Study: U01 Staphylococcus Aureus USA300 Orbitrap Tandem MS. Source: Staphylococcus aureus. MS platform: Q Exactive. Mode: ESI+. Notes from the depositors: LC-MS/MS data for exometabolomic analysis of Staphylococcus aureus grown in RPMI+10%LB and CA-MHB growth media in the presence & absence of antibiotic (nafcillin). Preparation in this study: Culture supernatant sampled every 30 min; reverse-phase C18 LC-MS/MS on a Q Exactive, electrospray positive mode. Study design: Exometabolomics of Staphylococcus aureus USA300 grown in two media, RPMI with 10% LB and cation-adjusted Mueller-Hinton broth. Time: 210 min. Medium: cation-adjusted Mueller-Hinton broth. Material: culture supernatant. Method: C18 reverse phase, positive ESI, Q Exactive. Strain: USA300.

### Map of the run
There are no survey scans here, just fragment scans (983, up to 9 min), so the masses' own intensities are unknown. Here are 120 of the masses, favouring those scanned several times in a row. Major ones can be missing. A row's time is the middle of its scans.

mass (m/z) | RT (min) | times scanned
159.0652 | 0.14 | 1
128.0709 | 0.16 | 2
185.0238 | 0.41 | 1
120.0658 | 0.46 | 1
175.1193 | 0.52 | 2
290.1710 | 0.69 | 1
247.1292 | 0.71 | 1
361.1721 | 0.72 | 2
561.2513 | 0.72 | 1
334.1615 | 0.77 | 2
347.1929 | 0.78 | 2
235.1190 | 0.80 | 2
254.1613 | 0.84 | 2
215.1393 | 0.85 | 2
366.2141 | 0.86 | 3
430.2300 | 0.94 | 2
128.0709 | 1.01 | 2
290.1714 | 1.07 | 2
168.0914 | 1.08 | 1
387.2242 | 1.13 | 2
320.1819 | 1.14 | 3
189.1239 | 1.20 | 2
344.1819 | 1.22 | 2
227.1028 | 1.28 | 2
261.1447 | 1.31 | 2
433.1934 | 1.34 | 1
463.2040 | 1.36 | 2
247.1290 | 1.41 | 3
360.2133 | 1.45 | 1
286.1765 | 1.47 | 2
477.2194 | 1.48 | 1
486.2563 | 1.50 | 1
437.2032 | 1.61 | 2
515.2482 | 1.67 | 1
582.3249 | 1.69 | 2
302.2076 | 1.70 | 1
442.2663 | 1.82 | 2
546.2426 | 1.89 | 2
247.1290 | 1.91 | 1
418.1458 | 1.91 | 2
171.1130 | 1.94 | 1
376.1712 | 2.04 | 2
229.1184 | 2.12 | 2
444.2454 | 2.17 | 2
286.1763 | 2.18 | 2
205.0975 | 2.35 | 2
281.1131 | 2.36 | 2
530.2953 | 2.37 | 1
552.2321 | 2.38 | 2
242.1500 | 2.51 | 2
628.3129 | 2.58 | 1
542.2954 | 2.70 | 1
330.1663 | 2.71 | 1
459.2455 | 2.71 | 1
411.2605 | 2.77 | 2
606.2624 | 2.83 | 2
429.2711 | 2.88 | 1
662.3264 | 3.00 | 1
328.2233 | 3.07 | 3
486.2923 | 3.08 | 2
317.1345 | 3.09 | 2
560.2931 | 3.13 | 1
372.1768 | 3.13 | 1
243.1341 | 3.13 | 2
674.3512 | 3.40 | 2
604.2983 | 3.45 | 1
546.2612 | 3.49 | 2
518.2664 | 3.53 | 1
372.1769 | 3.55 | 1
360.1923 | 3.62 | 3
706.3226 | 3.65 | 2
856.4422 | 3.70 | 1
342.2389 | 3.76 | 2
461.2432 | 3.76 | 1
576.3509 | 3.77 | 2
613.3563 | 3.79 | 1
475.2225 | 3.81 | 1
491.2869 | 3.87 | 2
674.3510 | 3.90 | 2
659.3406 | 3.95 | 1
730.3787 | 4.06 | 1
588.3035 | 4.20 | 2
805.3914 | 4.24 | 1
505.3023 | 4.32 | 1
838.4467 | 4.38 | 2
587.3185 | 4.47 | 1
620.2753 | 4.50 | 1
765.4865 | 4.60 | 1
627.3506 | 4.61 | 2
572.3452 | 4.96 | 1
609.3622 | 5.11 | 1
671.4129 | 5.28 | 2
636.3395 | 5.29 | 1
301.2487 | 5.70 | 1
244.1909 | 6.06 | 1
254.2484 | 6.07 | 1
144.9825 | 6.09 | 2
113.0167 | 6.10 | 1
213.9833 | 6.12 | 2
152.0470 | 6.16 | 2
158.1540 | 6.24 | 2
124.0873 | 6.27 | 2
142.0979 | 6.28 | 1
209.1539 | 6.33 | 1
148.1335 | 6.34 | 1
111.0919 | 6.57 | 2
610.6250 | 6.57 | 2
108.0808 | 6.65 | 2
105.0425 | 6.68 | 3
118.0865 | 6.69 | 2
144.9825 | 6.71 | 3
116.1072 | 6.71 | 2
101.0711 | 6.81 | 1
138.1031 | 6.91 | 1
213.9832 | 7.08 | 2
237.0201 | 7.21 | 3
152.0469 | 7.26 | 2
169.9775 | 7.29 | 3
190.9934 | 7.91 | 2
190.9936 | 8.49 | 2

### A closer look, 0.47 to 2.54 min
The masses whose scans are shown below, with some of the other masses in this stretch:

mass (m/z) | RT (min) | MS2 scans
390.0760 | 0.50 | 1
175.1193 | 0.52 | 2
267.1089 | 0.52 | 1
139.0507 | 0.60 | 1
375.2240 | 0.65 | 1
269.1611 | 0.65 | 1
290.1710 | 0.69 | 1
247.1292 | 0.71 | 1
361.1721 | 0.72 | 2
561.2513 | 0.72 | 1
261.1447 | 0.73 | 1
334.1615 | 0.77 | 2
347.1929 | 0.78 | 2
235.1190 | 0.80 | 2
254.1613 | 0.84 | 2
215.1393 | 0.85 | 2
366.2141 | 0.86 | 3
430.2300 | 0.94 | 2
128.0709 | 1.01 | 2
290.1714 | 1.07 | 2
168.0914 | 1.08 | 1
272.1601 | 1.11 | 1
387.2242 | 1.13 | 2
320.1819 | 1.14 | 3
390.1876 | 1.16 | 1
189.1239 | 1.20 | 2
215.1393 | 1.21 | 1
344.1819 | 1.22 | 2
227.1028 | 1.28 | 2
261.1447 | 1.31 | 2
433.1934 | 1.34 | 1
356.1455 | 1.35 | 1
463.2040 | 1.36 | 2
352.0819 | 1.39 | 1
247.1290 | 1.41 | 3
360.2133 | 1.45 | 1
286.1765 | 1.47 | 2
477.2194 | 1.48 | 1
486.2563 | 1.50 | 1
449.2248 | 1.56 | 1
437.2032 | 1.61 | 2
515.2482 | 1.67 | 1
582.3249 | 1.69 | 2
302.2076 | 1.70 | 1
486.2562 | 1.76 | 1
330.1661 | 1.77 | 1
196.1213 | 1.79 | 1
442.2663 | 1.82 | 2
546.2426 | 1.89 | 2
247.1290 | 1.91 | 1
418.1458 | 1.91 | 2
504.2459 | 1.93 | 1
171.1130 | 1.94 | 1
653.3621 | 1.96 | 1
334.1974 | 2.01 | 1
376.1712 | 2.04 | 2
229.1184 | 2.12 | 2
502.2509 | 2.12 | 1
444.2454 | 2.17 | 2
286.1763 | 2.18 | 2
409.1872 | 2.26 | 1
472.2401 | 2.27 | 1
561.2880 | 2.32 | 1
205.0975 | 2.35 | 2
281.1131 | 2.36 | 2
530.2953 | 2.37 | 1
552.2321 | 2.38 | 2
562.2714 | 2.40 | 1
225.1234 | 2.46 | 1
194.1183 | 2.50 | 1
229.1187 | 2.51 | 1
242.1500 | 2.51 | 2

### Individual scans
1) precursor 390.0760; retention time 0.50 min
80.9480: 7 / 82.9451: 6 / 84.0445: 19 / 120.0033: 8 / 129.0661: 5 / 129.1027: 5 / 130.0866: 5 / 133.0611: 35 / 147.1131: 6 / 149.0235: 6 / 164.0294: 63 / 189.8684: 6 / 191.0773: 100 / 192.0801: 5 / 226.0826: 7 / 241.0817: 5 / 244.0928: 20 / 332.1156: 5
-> Formula candidates: C17H16N3O6S+ 0.83. The first would be C17H15N3O6S as [M+H]+. Under C17H16N3O6S+: assigned ions: 226.0826 C9H12N3O4+, 149.0235 C8H5O3+, 133.0611 C4H9N2O3+, 129.0661 C5H9N2O2+, 84.0445 C4H6NO+. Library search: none.

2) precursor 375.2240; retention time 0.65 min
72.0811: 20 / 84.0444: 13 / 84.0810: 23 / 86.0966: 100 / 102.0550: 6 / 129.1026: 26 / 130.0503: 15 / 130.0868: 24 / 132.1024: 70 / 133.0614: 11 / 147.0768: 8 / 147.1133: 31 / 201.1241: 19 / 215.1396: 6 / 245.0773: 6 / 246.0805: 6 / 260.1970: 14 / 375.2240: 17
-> [M+H]+ of C16H30N4O6; a weak lead is Asp-Lys-Ile, CCC(C)C(NC(=O)C(CCCCN)NC(=O)C(N)CC(=O)O)C(=O)O or something close to it. Class: Polypeptides.
Peak assignments: 72.0811 C4H10N+ | 84.0444 C4H6NO+ | 84.0810 C5H10N+ | 86.0966 C5H12N+ | 102.0550 C4H8NO2+ | 129.1026 C6H13N2O+ | 130.0503 C5H8NO3+ | 130.0868 C6H12NO2+ | 132.1024 C6H14NO2+ | 133.0614 C4H9N2O3+ | 147.0768 C5H11N2O3+ | 147.1133 C6H15N2O2+ | 201.1241 C9H17N2O3+ | 215.1396 C10H19N2O3+ | 245.0773 C9H13N2O6+ | 260.1970 C12H26N3O3+ | 375.2240 C16H31N4O6+ (precursor)

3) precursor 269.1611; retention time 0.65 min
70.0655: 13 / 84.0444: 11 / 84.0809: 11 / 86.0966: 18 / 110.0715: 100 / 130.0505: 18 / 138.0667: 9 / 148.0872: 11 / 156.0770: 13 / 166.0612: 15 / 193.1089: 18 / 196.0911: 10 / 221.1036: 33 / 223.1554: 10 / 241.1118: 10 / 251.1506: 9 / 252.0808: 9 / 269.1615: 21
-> [M+H]+ of C12H20N4O3; a weak lead is Histidinyl-Isoleucine, CCC(C)C(NC(=O)C(N)Cc1c[nH]cn1)C(=O)O or something close to it.
Structure candidates for C12H20N4O3 [M+H]+, most likely first: Histidinyl-Isoleucine, CCC(C)C(NC(=O)C(N)Cc1c[nH]cn1)C(=O)O 8% | Histidinyl-Leucine, CC(C)CC(NC(=O)C(N)Cc1c[nH]cn1)C(=O)O 6% | not listed 86%
Peak assignments: 70.0655 C4H8N+ | 84.0444 C4H6NO+ | 84.0809 C5H10N+ | 86.0966 C5H12N+ | 110.0715 C5H8N3+ | 130.0505 C5H8NO3+ | 138.0667 C6H8N3O+ | 148.0872 C8H10N3+ | 156.0770 C6H10N3O2+ | 166.0612 C7H8N3O2+ | 193.1089 C9H13N4O+ (loss of C3H8O2) | 221.1036 C10H13N4O2+ | 223.1554 C11H19N4O+ (loss of CH2O2) | 251.1506 C12H19N4O2+ (loss of H2O) | 269.1615 C12H21N4O3+ (precursor)

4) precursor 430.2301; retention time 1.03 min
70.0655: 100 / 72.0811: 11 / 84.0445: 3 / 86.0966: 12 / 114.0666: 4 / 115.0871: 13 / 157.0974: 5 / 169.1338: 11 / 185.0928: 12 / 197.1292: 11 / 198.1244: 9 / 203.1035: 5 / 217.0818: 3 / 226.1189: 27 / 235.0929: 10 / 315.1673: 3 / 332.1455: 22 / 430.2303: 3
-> Likely formula C18H31N5O7 ([M+H]+, ion C18H32N5O7+).
Peak assignments: 70.0655 C4H8N+ | 72.0811 C4H10N+ | 86.0966 C5H12N+ | 114.0666 C4H8N3O+ | 115.0871 C5H11N2O+ | 157.0974 C7H13N2O2+ | 169.1338 C9H17N2O+ | 185.0928 C8H13N2O3+ | 197.1292 C10H17N2O2+ | 198.1244 C9H16N3O2+ | 203.1035 C8H15N2O4+ | 226.1189 C10H16N3O3+ | 235.0929 C8H15N2O6+ | 332.1455 C13H22N3O7+ (loss of C5H10N2) | 430.2303 C18H32N5O7+ (precursor)

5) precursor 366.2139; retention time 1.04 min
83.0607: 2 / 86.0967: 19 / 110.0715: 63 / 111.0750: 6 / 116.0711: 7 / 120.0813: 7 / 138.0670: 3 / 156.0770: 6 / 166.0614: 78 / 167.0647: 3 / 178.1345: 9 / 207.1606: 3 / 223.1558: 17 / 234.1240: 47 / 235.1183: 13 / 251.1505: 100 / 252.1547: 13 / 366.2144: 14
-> Likely formula C17H27N5O4 ([M+H]+, ion C17H28N5O4+).
Structure candidates for C17H27N5O4 [M+H]+, most likely first: CC(C)CC(N)C(=O)NC(Cc1cnc[nH]1)C(=O)N1CCCC1C(=O)O 47% | CCC(C)C(N)C(=O)NC(Cc1cnc[nH]1)C(=O)N1CCCC1C(=O)O 11% | not listed 42%
Peak assignments: 86.0967 C5H12N+ | 110.0715 C5H8N3+ | 116.0711 C5H10NO2+ | 120.0813 C8H10N+ | 156.0770 C6H10N3O2+ | 166.0614 C7H8N3O2+ | 178.1345 C10H16N3+ | 223.1558 C11H19N4O+ | 234.1240 C12H16N3O2+ | 235.1183 C11H15N4O2+ | 251.1505 C12H19N4O2+ | 366.2144 C17H28N5O4+ (precursor)

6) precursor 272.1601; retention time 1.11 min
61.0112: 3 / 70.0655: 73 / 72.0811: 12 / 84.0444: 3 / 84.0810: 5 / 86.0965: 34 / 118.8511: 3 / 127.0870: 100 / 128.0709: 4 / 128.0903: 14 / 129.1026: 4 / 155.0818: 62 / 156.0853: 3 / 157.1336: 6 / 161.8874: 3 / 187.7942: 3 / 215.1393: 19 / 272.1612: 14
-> [M+H]+ of C12H21N3O4; a weak lead is Gly-Pro-Val, CC(C)C(NC(=O)C1CCCN1C(=O)CN)C(=O)O or something close to it. Class: Polypeptides.
Peak assignments: 70.0655 C4H8N+ | 72.0811 C4H10N+ | 84.0810 C5H10N+ | 86.0965 C5H12N+ | 127.0870 C6H11N2O+ | 129.1026 C6H13N2O+ | 155.0818 C7H11N2O2+ | 157.1336 C8H17N2O+ | 215.1393 C10H19N2O3+ (loss of C2H3NO) | 272.1612 C12H22N3O4+ (precursor)

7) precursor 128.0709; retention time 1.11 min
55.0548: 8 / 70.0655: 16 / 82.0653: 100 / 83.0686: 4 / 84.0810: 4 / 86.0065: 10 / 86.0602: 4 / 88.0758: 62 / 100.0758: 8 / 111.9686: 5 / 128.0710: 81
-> Likely formula C6H9NO2 ([M+H]+, ion C6H10NO2+). Class: Carboxylic acids and derivatives.
Structure candidates for C6H9NO2 [M+H]+, most likely first: 2,3,4,5-tetrahydropyridine-2-carboxylic acid, O=C(O)C1CCCC=N1 10% | 4-methyl-2,3-dihydro-1H-pyrrole-2-carboxylic acid, CC1=CNC(C(=O)O)C1 6% | not listed 84%
Peak assignments: 55.0548 C4H7+ (loss of C2H3NO2) | 70.0655 C4H8N+ (loss of C2H2O2) | 82.0653 C5H8N+ (loss of CH2O2) | 84.0810 C5H10N+ (loss of CO2) | 86.0602 C4H8NO+ (loss of C2H2O) | 100.0758 C5H10NO+ (loss of CO) | 128.0710 C6H10NO2+ (precursor)

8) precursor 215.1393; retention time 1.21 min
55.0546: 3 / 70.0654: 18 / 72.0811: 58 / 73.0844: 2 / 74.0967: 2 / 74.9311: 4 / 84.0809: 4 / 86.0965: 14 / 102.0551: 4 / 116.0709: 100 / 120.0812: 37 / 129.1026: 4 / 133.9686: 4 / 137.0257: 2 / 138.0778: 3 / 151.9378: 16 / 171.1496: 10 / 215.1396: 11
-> Ion formula C10H19N2O3+; adduct and structure open. Class: Carboxylic acids and derivatives.
Peak assignments: 70.0654 C4H8N+ | 72.0811 C4H10N+ | 84.0809 C5H10N+ | 86.0965 C5H12N+ | 116.0709 C5H10NO2+ (loss of C5H9NO) | 120.0812 C8H10N+ | 129.1026 C6H13N2O+ (loss of C4H6O2) | 171.1496 C9H19N2O+ (loss of CO2) | 215.1396 C10H19N2O3+ (precursor)

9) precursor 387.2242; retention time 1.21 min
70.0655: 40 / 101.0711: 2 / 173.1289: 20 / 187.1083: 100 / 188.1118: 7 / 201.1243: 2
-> Likely formula C17H30N4O6 ([M+H]+, ion C17H31N4O6+).
Structure candidates for C17H30N4O6 [M+H]+, most likely first: CC(NC(=O)C1CCCN1C(=O)C(NC(=O)C(N)C(C)O)C(C)C)C(=O)O (in silico) 21% | not listed 79%
Peak assignments: 70.0655 C4H8N+ | 173.1289 C8H17N2O2+ | 187.1083 C8H15N2O3+

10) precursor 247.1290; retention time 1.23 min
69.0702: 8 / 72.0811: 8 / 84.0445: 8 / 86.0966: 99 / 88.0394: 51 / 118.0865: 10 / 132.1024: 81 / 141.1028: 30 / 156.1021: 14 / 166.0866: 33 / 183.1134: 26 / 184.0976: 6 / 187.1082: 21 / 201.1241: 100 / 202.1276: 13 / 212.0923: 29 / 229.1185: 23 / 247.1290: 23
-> [M+H]+, C10H18N2O5, CC(C)CC(NC(=O)C(N)CC(=O)O)C(=O)O, aspartylleucine [level 2] No standard was run, so an isomer is possible.
Peak assignments: 69.0702 C5H9+ | 72.0811 C4H10N+ | 84.0445 C4H6NO+ | 86.0966 C5H12N+ | 88.0394 C3H6NO2+ | 132.1024 C6H14NO2+ | 141.1028 C7H13N2O+ | 156.1021 C8H14NO2+ (loss of C2H5NO3) | 166.0866 C9H12NO2+ | 183.1134 C9H15N2O2+ (loss of CH2O2 + H2O) | 184.0976 C9H14NO3+ (loss of CH5NO2) | 187.1082 C8H15N2O3+ (loss of C2H4O2) | 201.1241 C9H17N2O3+ (loss of CH2O2) | 212.0923 C10H14NO4+ (loss of H2O + NH3) | 229.1185 C10H17N2O4+ (loss of H2O) | 247.1290 C10H19N2O5+ (precursor)

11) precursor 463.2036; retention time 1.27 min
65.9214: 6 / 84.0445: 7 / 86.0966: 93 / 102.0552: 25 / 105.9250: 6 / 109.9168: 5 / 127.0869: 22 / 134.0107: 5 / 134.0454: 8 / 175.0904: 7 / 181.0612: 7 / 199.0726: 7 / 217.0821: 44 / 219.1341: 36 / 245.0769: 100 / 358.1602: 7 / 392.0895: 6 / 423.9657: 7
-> Likely formula C18H30N4O10 ([M+H]+, ion C18H31N4O10+). Class: Polypeptides.
Structure candidates for C18H30N4O10 [M+H]+, most likely first: CC(C)CC(NC(=O)C(CCC(=O)O)NC(=O)C(N)CC(=O)O)C(=O)NC(CO)C(=O)O (in silico) 6% | CCC(C)C(NC(=O)C(CCC(=O)O)NC(=O)C(N)CC(=O)O)C(=O)NC(CO)C(=O)O (in silico) 4% | not listed 90%
Peak assignments: 84.0445 C4H6NO+ | 86.0966 C5H12N+ | 102.0552 C4H8NO2+ | 127.0869 C6H11N2O+ | 134.0454 C4H8NO4+ | 181.0612 C8H9N2O3+ | 199.0726 C8H11N2O4+ | 217.0821 C8H13N2O5+ | 219.1341 C9H19N2O4+ | 245.0769 C9H13N2O6+ | 358.1602 C15H24N3O7+

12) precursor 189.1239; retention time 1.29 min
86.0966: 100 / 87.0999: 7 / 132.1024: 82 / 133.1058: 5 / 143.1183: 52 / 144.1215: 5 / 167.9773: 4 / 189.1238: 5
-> Likely formula C8H16N2O3 ([M+H]+, ion C8H17N2O3+). Class: Carboxylic acids and derivatives.
Structure candidates for C8H16N2O3 [M+H]+, most likely first: Gly-Ile, CCC(C)C(NC(=O)CN)C(=O)O 15% | Gly-Leu, CC(C)CC(NC(=O)CN)C(=O)O 12% | not listed 73%
Peak assignments: 86.0966 C5H12N+ | 132.1024 C6H14NO2+ (loss of C2H3NO) | 143.1183 C7H15N2O+ (loss of CH2O2) | 189.1238 C8H17N2O3+ (precursor)

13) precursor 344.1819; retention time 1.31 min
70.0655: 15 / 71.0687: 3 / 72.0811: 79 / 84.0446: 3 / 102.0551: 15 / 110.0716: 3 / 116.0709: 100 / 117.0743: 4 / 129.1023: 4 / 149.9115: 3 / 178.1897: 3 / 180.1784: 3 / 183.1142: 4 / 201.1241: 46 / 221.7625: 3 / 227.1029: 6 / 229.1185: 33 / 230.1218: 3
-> Likely formula C15H25N3O6 ([M+H]+, ion C15H26N3O6+). Class: Carboxylic acids and derivatives.
Structure candidates for C15H25N3O6 [M+H]+, most likely first: Val-Glu-Pro, CC(C)C(N)C(=O)NC(CCC(=O)O)C(=O)N1CCCC1C(=O)O 38% | Glu-Val-Pro, CC(C)C(NC(=O)C(N)CCC(=O)O)C(=O)N1CCCC1C(=O)O 11% | not listed 51%
Peak assignments: 70.0655 C4H8N+ | 72.0811 C4H10N+ | 102.0551 C4H8NO2+ | 116.0709 C5H10NO2+ | 129.1023 C6H13N2O+ | 201.1241 C9H17N2O3+ | 227.1029 C10H15N2O4+ | 229.1185 C10H17N2O4+

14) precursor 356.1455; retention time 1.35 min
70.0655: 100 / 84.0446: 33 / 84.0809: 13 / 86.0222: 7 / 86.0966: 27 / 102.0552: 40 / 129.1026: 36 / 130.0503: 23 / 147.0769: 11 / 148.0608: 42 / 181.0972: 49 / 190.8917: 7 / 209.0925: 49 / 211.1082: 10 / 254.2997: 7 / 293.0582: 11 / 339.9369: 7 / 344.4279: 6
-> Likely formula C15H21N3O7 ([M+H]+, ion C15H22N3O7+). Class: Polypeptides.
Structure candidates, most likely first: O=C(O)CCC(NC(=O)C1CCCN1C(=O)C1CCC(=O)N1)C(=O)O as [M+H]+ (in silico) 18% | Glu-Pro-Glu, NC(CCC(=O)O)C(=O)N1CCCC1C(=O)NC(CCC(=O)O)C(=O)O as [M+H-H2O]+ 4% | not listed 78%
Peak assignments: 70.0655 C4H8N+ | 84.0446 C4H6NO+ | 84.0809 C5H10N+ | 86.0966 C5H12N+ | 102.0552 C4H8NO2+ | 129.1026 C6H13N2O+ | 130.0503 C5H8NO3+ | 147.0769 C5H11N2O3+ | 148.0608 C5H10NO4+ | 181.0972 C9H13N2O2+ | 209.0925 C10H13N2O3+ | 211.1082 C10H15N2O3+

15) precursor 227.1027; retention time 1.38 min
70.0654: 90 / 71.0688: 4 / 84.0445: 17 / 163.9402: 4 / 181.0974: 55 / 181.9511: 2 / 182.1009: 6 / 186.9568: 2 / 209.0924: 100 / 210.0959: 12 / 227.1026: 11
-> Ion formula C10H15N2O4+; adduct and structure open. Class: Carboxylic acids and derivatives. Possibly formed in the source.
Peak assignments: 70.0654 C4H8N+ | 84.0445 C4H6NO+ | 181.0974 C9H13N2O2+ (loss of CH2O2) | 209.0924 C10H13N2O3+ (loss of H2O) | 227.1026 C10H15N2O4+ (precursor)

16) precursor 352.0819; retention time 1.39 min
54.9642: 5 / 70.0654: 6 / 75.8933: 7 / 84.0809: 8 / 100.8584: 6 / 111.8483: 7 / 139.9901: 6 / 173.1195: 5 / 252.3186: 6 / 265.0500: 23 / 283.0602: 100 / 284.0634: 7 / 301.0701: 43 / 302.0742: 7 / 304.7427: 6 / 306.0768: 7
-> Ion formula probably C19H14NO6+.
Structure candidates for C19H13NO6 [M+H]+, most likely first: COC(=O)c1ccc(Oc2coc3cc(OCC#N)ccc3c2=O)cc1 24% | not listed 76%
Peak assignments: 265.0500 C16H9O4+ (loss of C3H5NO2) | 283.0602 C16H11O5+ (loss of C3H3NO) | 306.0768 C18H12NO4+ (loss of CH2O2)

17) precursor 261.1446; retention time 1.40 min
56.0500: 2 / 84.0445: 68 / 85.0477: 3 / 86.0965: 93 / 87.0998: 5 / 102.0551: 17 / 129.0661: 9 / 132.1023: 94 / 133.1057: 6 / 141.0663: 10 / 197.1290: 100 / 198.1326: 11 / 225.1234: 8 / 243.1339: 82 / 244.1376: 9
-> Likely formula C11H20N2O5 ([M+H]+, ion C11H21N2O5+). Class: Carboxylic acids and derivatives.
Structure candidates for C11H20N2O5 [M+H]+, most likely first: glutamylisoleucine, CCC(C)C(NC(=O)C(N)CCC(=O)O)C(=O)O 43% | Glu-Leu, CC(C)CC(NC(=O)C(N)CCC(=O)O)C(=O)O 3% | gamma-Glu-Ile, CCC(C)C(NC(=O)CCC(N)C(=O)O)C(=O)O 3% | not listed 51%
Peak assignments: 84.0445 C4H6NO+ | 86.0965 C5H12N+ | 102.0551 C4H8NO2+ | 129.0661 C5H9N2O2+ | 132.1023 C6H14NO2+ | 141.0663 C6H9N2O2+ | 197.1290 C10H17N2O2+ (loss of CH2O2 + H2O) | 225.1234 C11H17N2O3+ (loss of 2 H2O) | 243.1339 C11H19N2O4+ (loss of H2O)

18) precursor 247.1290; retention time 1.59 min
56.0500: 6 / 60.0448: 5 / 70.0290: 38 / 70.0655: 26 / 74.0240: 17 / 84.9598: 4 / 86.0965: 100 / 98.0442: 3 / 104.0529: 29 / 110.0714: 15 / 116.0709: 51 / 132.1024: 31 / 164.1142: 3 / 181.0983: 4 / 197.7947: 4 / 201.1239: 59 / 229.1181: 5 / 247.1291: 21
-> Likely formula C10H18N2O5 ([M+H]+, ion C10H19N2O5+).
Structure candidates for C10H18N2O5 [M+H]+, most likely first: beta-Aspartylleucine, CC(C)CC(NC(=O)CC(N)C(=O)O)C(=O)O 43% | Asp-Ile, CCC(C)C(NC(=O)C(N)CC(=O)O)C(=O)O 3% | not listed 54%
Peak assignments: 56.0500 C3H6N+ | 60.0448 C2H6NO+ | 70.0290 C3H4NO+ | 70.0655 C4H8N+ | 74.0240 C2H4NO2+ | 86.0965 C5H12N+ | 116.0709 C5H10NO2+ | 132.1024 C6H14NO2+ | 201.1239 C9H17N2O3+ (loss of CH2O2) | 229.1181 C10H17N2O4+ (loss of H2O) | 247.1291 C10H19N2O5+ (precursor)

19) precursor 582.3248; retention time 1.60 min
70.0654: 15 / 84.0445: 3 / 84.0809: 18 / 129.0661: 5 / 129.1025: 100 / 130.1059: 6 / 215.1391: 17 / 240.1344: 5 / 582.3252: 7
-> Ion formula C26H44N7O8+; adduct and structure open. Class: Polypeptides.
Peak assignments: 70.0654 C4H8N+ | 84.0809 C5H10N+ | 129.0661 C5H9N2O2+ | 129.1025 C6H13N2O+ | 215.1391 C10H19N2O3+ | 240.1344 C11H18N3O3+ | 582.3252 C26H44N7O8+ (precursor)

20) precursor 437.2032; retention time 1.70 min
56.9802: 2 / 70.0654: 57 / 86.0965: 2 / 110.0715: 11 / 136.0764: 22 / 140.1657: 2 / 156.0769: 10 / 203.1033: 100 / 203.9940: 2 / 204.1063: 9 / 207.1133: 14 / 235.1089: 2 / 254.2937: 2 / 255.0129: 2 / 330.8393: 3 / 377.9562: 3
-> Likely formula C20H28N4O7 ([M+H]+, ion C20H29N4O7+).
Structure candidates for C20H28N4O7 [M+H]+, most likely first: CC(NC(=O)C(N)Cc1ccc(O)cc1)C(=O)N1CCCC1C(=O)NC(CO)C(=O)O (in silico) 10% | CC(N)C(=O)NC(Cc1ccc(O)cc1)C(=O)N1CCCC1C(=O)NC(CO)C(=O)O (in silico) 6% | not listed 84%
Peak assignments: 70.0654 C4H8N+ | 110.0715 C5H8N3+ | 136.0764 C8H10NO+ | 156.0769 C6H10N3O2+ | 203.1033 C8H15N2O4+ | 207.1133 C11H15N2O2+

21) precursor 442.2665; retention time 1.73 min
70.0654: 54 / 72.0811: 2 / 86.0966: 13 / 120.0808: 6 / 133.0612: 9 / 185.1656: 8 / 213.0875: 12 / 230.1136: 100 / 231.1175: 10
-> Likely formula C20H35N5O6 ([M+H]+, ion C20H36N5O6+).
Structure candidates for C20H35N5O6 [M+H]+, most likely first: CC(C)CC(N)C(=O)NC(C(=O)N1CCCC1C(=O)NC(CC(N)=O)C(=O)O)C(C)C (in silico) 7% | CCC(C)C(N)C(=O)NC(C(=O)N1CCCC1C(=O)NC(CC(N)=O)C(=O)O)C(C)C (in silico) 4% | not listed 89%
Peak assignments: 70.0654 C4H8N+ | 86.0966 C5H12N+ | 120.0808 C8H10N+ | 133.0612 C4H9N2O3+ | 185.1656 C10H21N2O+ | 213.0875 C9H13N2O4+ | 230.1136 C9H16N3O4+

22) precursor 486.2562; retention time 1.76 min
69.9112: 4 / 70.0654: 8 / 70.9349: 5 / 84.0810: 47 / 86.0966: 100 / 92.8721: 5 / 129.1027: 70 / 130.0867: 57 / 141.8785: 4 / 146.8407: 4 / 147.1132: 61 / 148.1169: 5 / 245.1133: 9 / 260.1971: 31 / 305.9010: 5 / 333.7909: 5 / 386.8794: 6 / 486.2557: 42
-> Ion formula C21H36N5O8+; adduct and structure open. Class: Polypeptides.
Structure candidates for C21H35N5O8 [M+H]+, most likely first: CC(C)CC(NC(=O)C(CC(=O)O)NC(=O)C1CCC(=O)N1)C(=O)NC(CCCCN)C(=O)O (in silico) 12% | CCC(C)C(NC(=O)C(CC(=O)O)NC(=O)C1CCC(=O)N1)C(=O)NC(CCCCN)C(=O)O (in silico) 3% | not listed 85%
Peak assignments: 70.0654 C4H8N+ | 84.0810 C5H10N+ | 86.0966 C5H12N+ | 129.1027 C6H13N2O+ | 130.0867 C6H12NO2+ | 147.1132 C6H15N2O2+ | 245.1133 C10H17N2O5+ | 260.1971 C12H26N3O3+ | 486.2557 C21H36N5O8+ (precursor)

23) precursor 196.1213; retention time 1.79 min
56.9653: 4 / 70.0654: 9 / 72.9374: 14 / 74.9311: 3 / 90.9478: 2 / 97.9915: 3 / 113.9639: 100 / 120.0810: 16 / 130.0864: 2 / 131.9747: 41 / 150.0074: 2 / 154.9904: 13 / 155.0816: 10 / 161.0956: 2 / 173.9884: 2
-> Low-mass fragments fit 120.0810 C8H10N+. No formula scored well. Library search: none.

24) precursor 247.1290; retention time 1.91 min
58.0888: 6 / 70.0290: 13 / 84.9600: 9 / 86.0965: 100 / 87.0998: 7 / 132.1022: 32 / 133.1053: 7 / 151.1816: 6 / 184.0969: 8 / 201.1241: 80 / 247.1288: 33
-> Likely formula C10H18N2O5 ([M+H]+, ion C10H19N2O5+).
Structure candidates for C10H18N2O5 [M+H]+, most likely first: beta-Aspartylleucine, CC(C)CC(NC(=O)CC(N)C(=O)O)C(=O)O 43% | Asp-Ile, CCC(C)C(NC(=O)C(N)CC(=O)O)C(=O)O 3% | not listed 54%
Peak assignments: 70.0290 C3H4NO+ | 86.0965 C5H12N+ | 132.1022 C6H14NO2+ | 184.0969 C9H14NO3+ (loss of CH5NO2) | 201.1241 C9H17N2O3+ (loss of CH2O2) | 247.1288 C10H19N2O5+ (precursor)

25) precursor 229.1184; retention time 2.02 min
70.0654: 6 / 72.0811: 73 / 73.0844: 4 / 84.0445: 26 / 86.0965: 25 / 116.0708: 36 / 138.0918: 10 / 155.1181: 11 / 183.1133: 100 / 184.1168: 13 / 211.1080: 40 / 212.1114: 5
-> Likely formula C10H16N2O4 ([M+H]+, ion C10H17N2O4+). Class: Carboxylic acids and derivatives.
Structure candidates for C10H16N2O4 [M+H]+, most likely first: 3-(3,6-dioxo-5-propan-2-ylpiperazin-2-yl)propanoic acid, CC(C)C1NC(=O)C(CCC(=O)O)NC1=O 48% | Pyroglutamylvaline, CC(C)C(NC(=O)C1CCC(=O)N1)C(=O)O 8% | not listed 44%
Peak assignments: 70.0654 C4H8N+ | 72.0811 C4H10N+ | 84.0445 C4H6NO+ | 86.0965 C5H12N+ | 116.0708 C5H10NO2+ | 138.0918 C8H12NO+ (loss of C2H5NO3) | 155.1181 C8H15N2O+ (loss of C2H2O3) | 183.1133 C9H15N2O2+ (loss of CH2O2) | 211.1080 C10H15N2O3+ (loss of H2O)

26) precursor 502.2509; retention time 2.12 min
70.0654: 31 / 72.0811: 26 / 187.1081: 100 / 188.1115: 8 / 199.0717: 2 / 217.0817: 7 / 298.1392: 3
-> Ion formula C21H36N5O9+; adduct and structure open. Class: Polypeptides.
Peak assignments: 70.0654 C4H8N+ | 72.0811 C4H10N+ | 187.1081 C8H15N2O3+ | 217.0817 C8H13N2O5+

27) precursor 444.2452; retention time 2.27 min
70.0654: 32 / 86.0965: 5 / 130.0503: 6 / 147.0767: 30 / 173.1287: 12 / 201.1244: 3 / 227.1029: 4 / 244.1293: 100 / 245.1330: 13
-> Likely formula C19H33N5O7 ([M+H]+, ion C19H34N5O7+).
Structure candidates for C19H33N5O7 [M+H]+, most likely first: CCC(C)C(NC(=O)C(N)CO)C(=O)N1CCCC1C(=O)NC(CCC(N)=O)C(=O)O (in silico) 13% | CC(C)CC(NC(=O)C(N)CO)C(=O)N1CCCC1C(=O)NC(CCC(N)=O)C(=O)O (in silico) 6% | not listed 81%
Peak assignments: 70.0654 C4H8N+ | 86.0965 C5H12N+ | 130.0503 C5H8NO3+ | 147.0767 C5H11N2O3+ | 173.1287 C8H17N2O2+ | 227.1029 C10H15N2O4+ | 244.1293 C10H18N3O4+

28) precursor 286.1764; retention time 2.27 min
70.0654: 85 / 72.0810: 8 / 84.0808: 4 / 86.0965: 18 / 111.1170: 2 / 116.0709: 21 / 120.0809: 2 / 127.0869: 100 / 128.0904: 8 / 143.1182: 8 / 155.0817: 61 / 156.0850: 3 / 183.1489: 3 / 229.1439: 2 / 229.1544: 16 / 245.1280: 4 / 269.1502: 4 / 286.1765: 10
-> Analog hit: diprotin A | CCC(C)C(N)C(=O)N1CCCC1C(=O)NC(C(=O)O)C(C)CC | [M+H]+ | delta -56.0626 | -C4H8. (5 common, 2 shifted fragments) Likely C13H23N3O4, observed as [M+H]+. The link is tentative.
Peak assignments: 70.0654 C4H8N+ | 72.0810 C4H10N+ | 84.0808 C5H10N+ | 86.0965 C5H12N+ | 116.0709 C5H10NO2+ | 127.0869 C6H11N2O+ | 155.0817 C7H11N2O2+ | 183.1489 C10H19N2O+ | 229.1544 C11H21N2O3+ (loss of C2H3NO) | 286.1765 C13H24N3O4+ (precursor)

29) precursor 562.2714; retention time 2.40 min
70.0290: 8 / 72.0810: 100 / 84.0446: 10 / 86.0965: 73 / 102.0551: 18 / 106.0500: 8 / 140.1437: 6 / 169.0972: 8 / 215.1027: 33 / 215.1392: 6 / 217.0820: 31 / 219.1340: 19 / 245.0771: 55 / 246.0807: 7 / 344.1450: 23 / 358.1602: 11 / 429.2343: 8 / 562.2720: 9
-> Likely formula C23H39N5O11 ([M+H]+, ion C23H40N5O11+).
Peak assignments: 70.0290 C3H4NO+ | 72.0810 C4H10N+ | 84.0446 C4H6NO+ | 86.0965 C5H12N+ | 102.0551 C4H8NO2+ | 106.0500 C3H8NO3+ | 140.1437 C9H18N+ | 169.0972 C8H13N2O2+ | 215.1027 C9H15N2O4+ | 215.1392 C10H19N2O3+ | 217.0820 C8H13N2O5+ | 219.1340 C9H19N2O4+ | 245.0771 C9H13N2O6+ | 344.1450 C14H22N3O7+ | 358.1602 C15H24N3O7+ | 562.2720 C23H40N5O11+ (precursor)

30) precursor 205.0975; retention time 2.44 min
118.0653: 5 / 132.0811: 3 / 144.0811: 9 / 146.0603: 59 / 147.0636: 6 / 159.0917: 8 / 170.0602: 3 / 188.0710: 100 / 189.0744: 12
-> Tryptophan, C11H12N2O2, [M+H]+, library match (level 2). SMILES NC(Cc1c[nH]c2ccccc12)C(=O)O The spectrum does not separate it from O=C(O)CNCc1c[nH]c2ccccc12.
Peak assignments: 118.0653 C8H8N+ (loss of C3H5NO2) | 132.0811 C9H10N+ (loss of C2H3NO2) | 144.0811 C10H10N+ (loss of CH3NO2) | 146.0603 C9H8NO+ (loss of C2H5NO) | 159.0917 C10H11N2+ (loss of CH2O2) | 170.0602 C11H8NO+ (loss of H2O + NH3) | 188.0710 C11H10NO2+ (loss of NH3)

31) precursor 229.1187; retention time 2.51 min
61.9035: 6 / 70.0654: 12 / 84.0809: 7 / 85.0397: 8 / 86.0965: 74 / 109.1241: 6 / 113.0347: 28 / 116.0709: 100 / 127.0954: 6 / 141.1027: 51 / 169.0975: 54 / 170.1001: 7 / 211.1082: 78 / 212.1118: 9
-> Ion formula C10H17N2O4+; adduct and structure open. Class: Carboxylic acids and derivatives.
Peak assignments: 70.0654 C4H8N+ | 84.0809 C5H10N+ | 85.0397 C3H5N2O+ | 86.0965 C5H12N+ | 113.0347 C4H5N2O2+ | 116.0709 C5H10NO2+ | 141.1027 C7H13N2O+ (loss of C3H4O3) | 169.0975 C8H13N2O2+ (loss of C2H4O2) | 211.1082 C10H15N2O3+ (loss of H2O)

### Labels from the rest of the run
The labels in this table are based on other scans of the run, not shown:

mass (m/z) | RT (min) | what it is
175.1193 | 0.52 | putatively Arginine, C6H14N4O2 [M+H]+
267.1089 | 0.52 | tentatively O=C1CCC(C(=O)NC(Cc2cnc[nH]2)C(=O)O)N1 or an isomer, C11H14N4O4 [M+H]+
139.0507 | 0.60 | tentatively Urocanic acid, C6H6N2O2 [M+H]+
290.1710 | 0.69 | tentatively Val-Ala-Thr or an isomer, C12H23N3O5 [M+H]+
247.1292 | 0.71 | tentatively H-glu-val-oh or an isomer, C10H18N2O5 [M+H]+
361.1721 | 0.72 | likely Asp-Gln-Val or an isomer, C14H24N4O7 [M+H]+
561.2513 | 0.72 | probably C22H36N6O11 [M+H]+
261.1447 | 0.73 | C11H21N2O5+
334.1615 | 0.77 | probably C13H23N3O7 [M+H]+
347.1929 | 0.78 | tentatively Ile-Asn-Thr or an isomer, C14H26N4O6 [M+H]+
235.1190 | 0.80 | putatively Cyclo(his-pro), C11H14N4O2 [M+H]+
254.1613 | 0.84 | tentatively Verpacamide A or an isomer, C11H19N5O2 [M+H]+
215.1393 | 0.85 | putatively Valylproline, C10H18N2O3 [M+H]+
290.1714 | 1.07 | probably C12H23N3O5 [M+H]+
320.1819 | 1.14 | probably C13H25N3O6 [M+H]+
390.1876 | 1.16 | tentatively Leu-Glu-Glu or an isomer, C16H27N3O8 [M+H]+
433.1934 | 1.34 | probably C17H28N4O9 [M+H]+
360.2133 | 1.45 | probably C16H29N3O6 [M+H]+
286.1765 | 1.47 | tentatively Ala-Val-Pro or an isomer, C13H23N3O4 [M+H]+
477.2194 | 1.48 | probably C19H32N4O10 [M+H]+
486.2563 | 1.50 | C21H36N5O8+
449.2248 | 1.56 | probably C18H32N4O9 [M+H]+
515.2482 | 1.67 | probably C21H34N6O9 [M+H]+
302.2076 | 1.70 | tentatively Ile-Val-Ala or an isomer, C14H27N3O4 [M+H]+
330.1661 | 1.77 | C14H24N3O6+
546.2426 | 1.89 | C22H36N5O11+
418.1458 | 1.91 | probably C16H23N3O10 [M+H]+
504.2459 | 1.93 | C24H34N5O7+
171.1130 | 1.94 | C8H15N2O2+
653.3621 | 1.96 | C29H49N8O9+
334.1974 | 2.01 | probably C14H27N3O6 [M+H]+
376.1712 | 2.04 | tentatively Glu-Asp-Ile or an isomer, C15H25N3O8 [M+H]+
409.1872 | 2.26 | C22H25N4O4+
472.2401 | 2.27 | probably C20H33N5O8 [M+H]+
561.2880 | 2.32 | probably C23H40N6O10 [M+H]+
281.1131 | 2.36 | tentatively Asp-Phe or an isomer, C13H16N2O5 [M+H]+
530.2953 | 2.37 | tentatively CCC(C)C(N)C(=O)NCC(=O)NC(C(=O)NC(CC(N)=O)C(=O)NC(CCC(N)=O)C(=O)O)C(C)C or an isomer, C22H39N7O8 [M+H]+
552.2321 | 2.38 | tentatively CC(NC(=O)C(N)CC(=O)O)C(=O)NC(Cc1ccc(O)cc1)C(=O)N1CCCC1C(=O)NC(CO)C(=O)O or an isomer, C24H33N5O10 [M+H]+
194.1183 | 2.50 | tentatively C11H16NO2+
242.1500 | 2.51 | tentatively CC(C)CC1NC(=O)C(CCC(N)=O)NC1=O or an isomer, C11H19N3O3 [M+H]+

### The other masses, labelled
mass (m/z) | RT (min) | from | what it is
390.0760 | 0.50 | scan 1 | unassigned
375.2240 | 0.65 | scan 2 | tentatively Asp-Lys-Ile or an isomer, C16H30N4O6 [M+H]+
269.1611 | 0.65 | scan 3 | tentatively Histidinyl-Isoleucine or an isomer, C12H20N4O3 [M+H]+
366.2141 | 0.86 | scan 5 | probably C17H27N5O4 [M+H]+
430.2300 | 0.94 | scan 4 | probably C18H31N5O7 [M+H]+
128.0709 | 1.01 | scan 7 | probably C6H9NO2 [M+H]+
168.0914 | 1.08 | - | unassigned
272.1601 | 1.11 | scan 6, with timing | tentatively Gly-Pro-Val or an isomer, C12H21N3O4 [M+H]+, though it may just be [M+H-H2O]+ of the molecule that gives 290.1714 (C12H23N3O5)
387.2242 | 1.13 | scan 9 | probably C17H30N4O6 [M+H]+
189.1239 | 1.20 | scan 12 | probably C8H16N2O3 [M+H]+
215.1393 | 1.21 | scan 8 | C10H19N2O3+
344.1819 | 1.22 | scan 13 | probably C15H25N3O6 [M+H]+
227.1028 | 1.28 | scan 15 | C10H15N2O4+
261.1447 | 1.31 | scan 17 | probably C11H20N2O5 [M+H]+
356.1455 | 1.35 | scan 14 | probably C15H21N3O7 [M+H]+
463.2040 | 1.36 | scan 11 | probably C18H30N4O10 [M+H]+
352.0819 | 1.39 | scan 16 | tentatively C19H14NO6+
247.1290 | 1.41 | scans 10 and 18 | putatively aspartylleucine or an isomer, C10H18N2O5 [M+H]+
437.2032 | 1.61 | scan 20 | probably C20H28N4O7 [M+H]+
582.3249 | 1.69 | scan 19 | C26H44N7O8+
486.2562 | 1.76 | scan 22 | C21H36N5O8+
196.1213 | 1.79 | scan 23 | unassigned
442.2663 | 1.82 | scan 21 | probably C20H35N5O6 [M+H]+
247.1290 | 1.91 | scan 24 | probably C10H18N2O5 [M+H]+
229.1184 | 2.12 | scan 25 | probably C10H16N2O4 [M+H]+
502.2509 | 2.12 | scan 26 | C21H36N5O9+
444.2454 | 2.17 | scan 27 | probably C19H33N5O7 [M+H]+
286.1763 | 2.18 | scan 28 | probably C13H23N3O4 [M+H]+
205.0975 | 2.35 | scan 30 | putatively Tryptophan or an isomer, C11H12N2O2 [M+H]+
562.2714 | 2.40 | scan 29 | probably C23H39N5O11 [M+H]+
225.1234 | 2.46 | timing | probably [M+H-NH3]+ of the molecule that gives 242.1500 (tentatively CC(C)CC1NC(=O)C(CCC(N)=O)NC1=O or an isomer)
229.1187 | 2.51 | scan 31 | C10H17N2O4+

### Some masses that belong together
- At 2.51 min, 2 masses probably come from one molecule, tentatively CC(C)CC1NC(=O)C(CCC(N)=O)NC1=O or an isomer (C11H19N3O3): 242.1500 [M+H]+ and 225.1234 [M+H-NH3]+.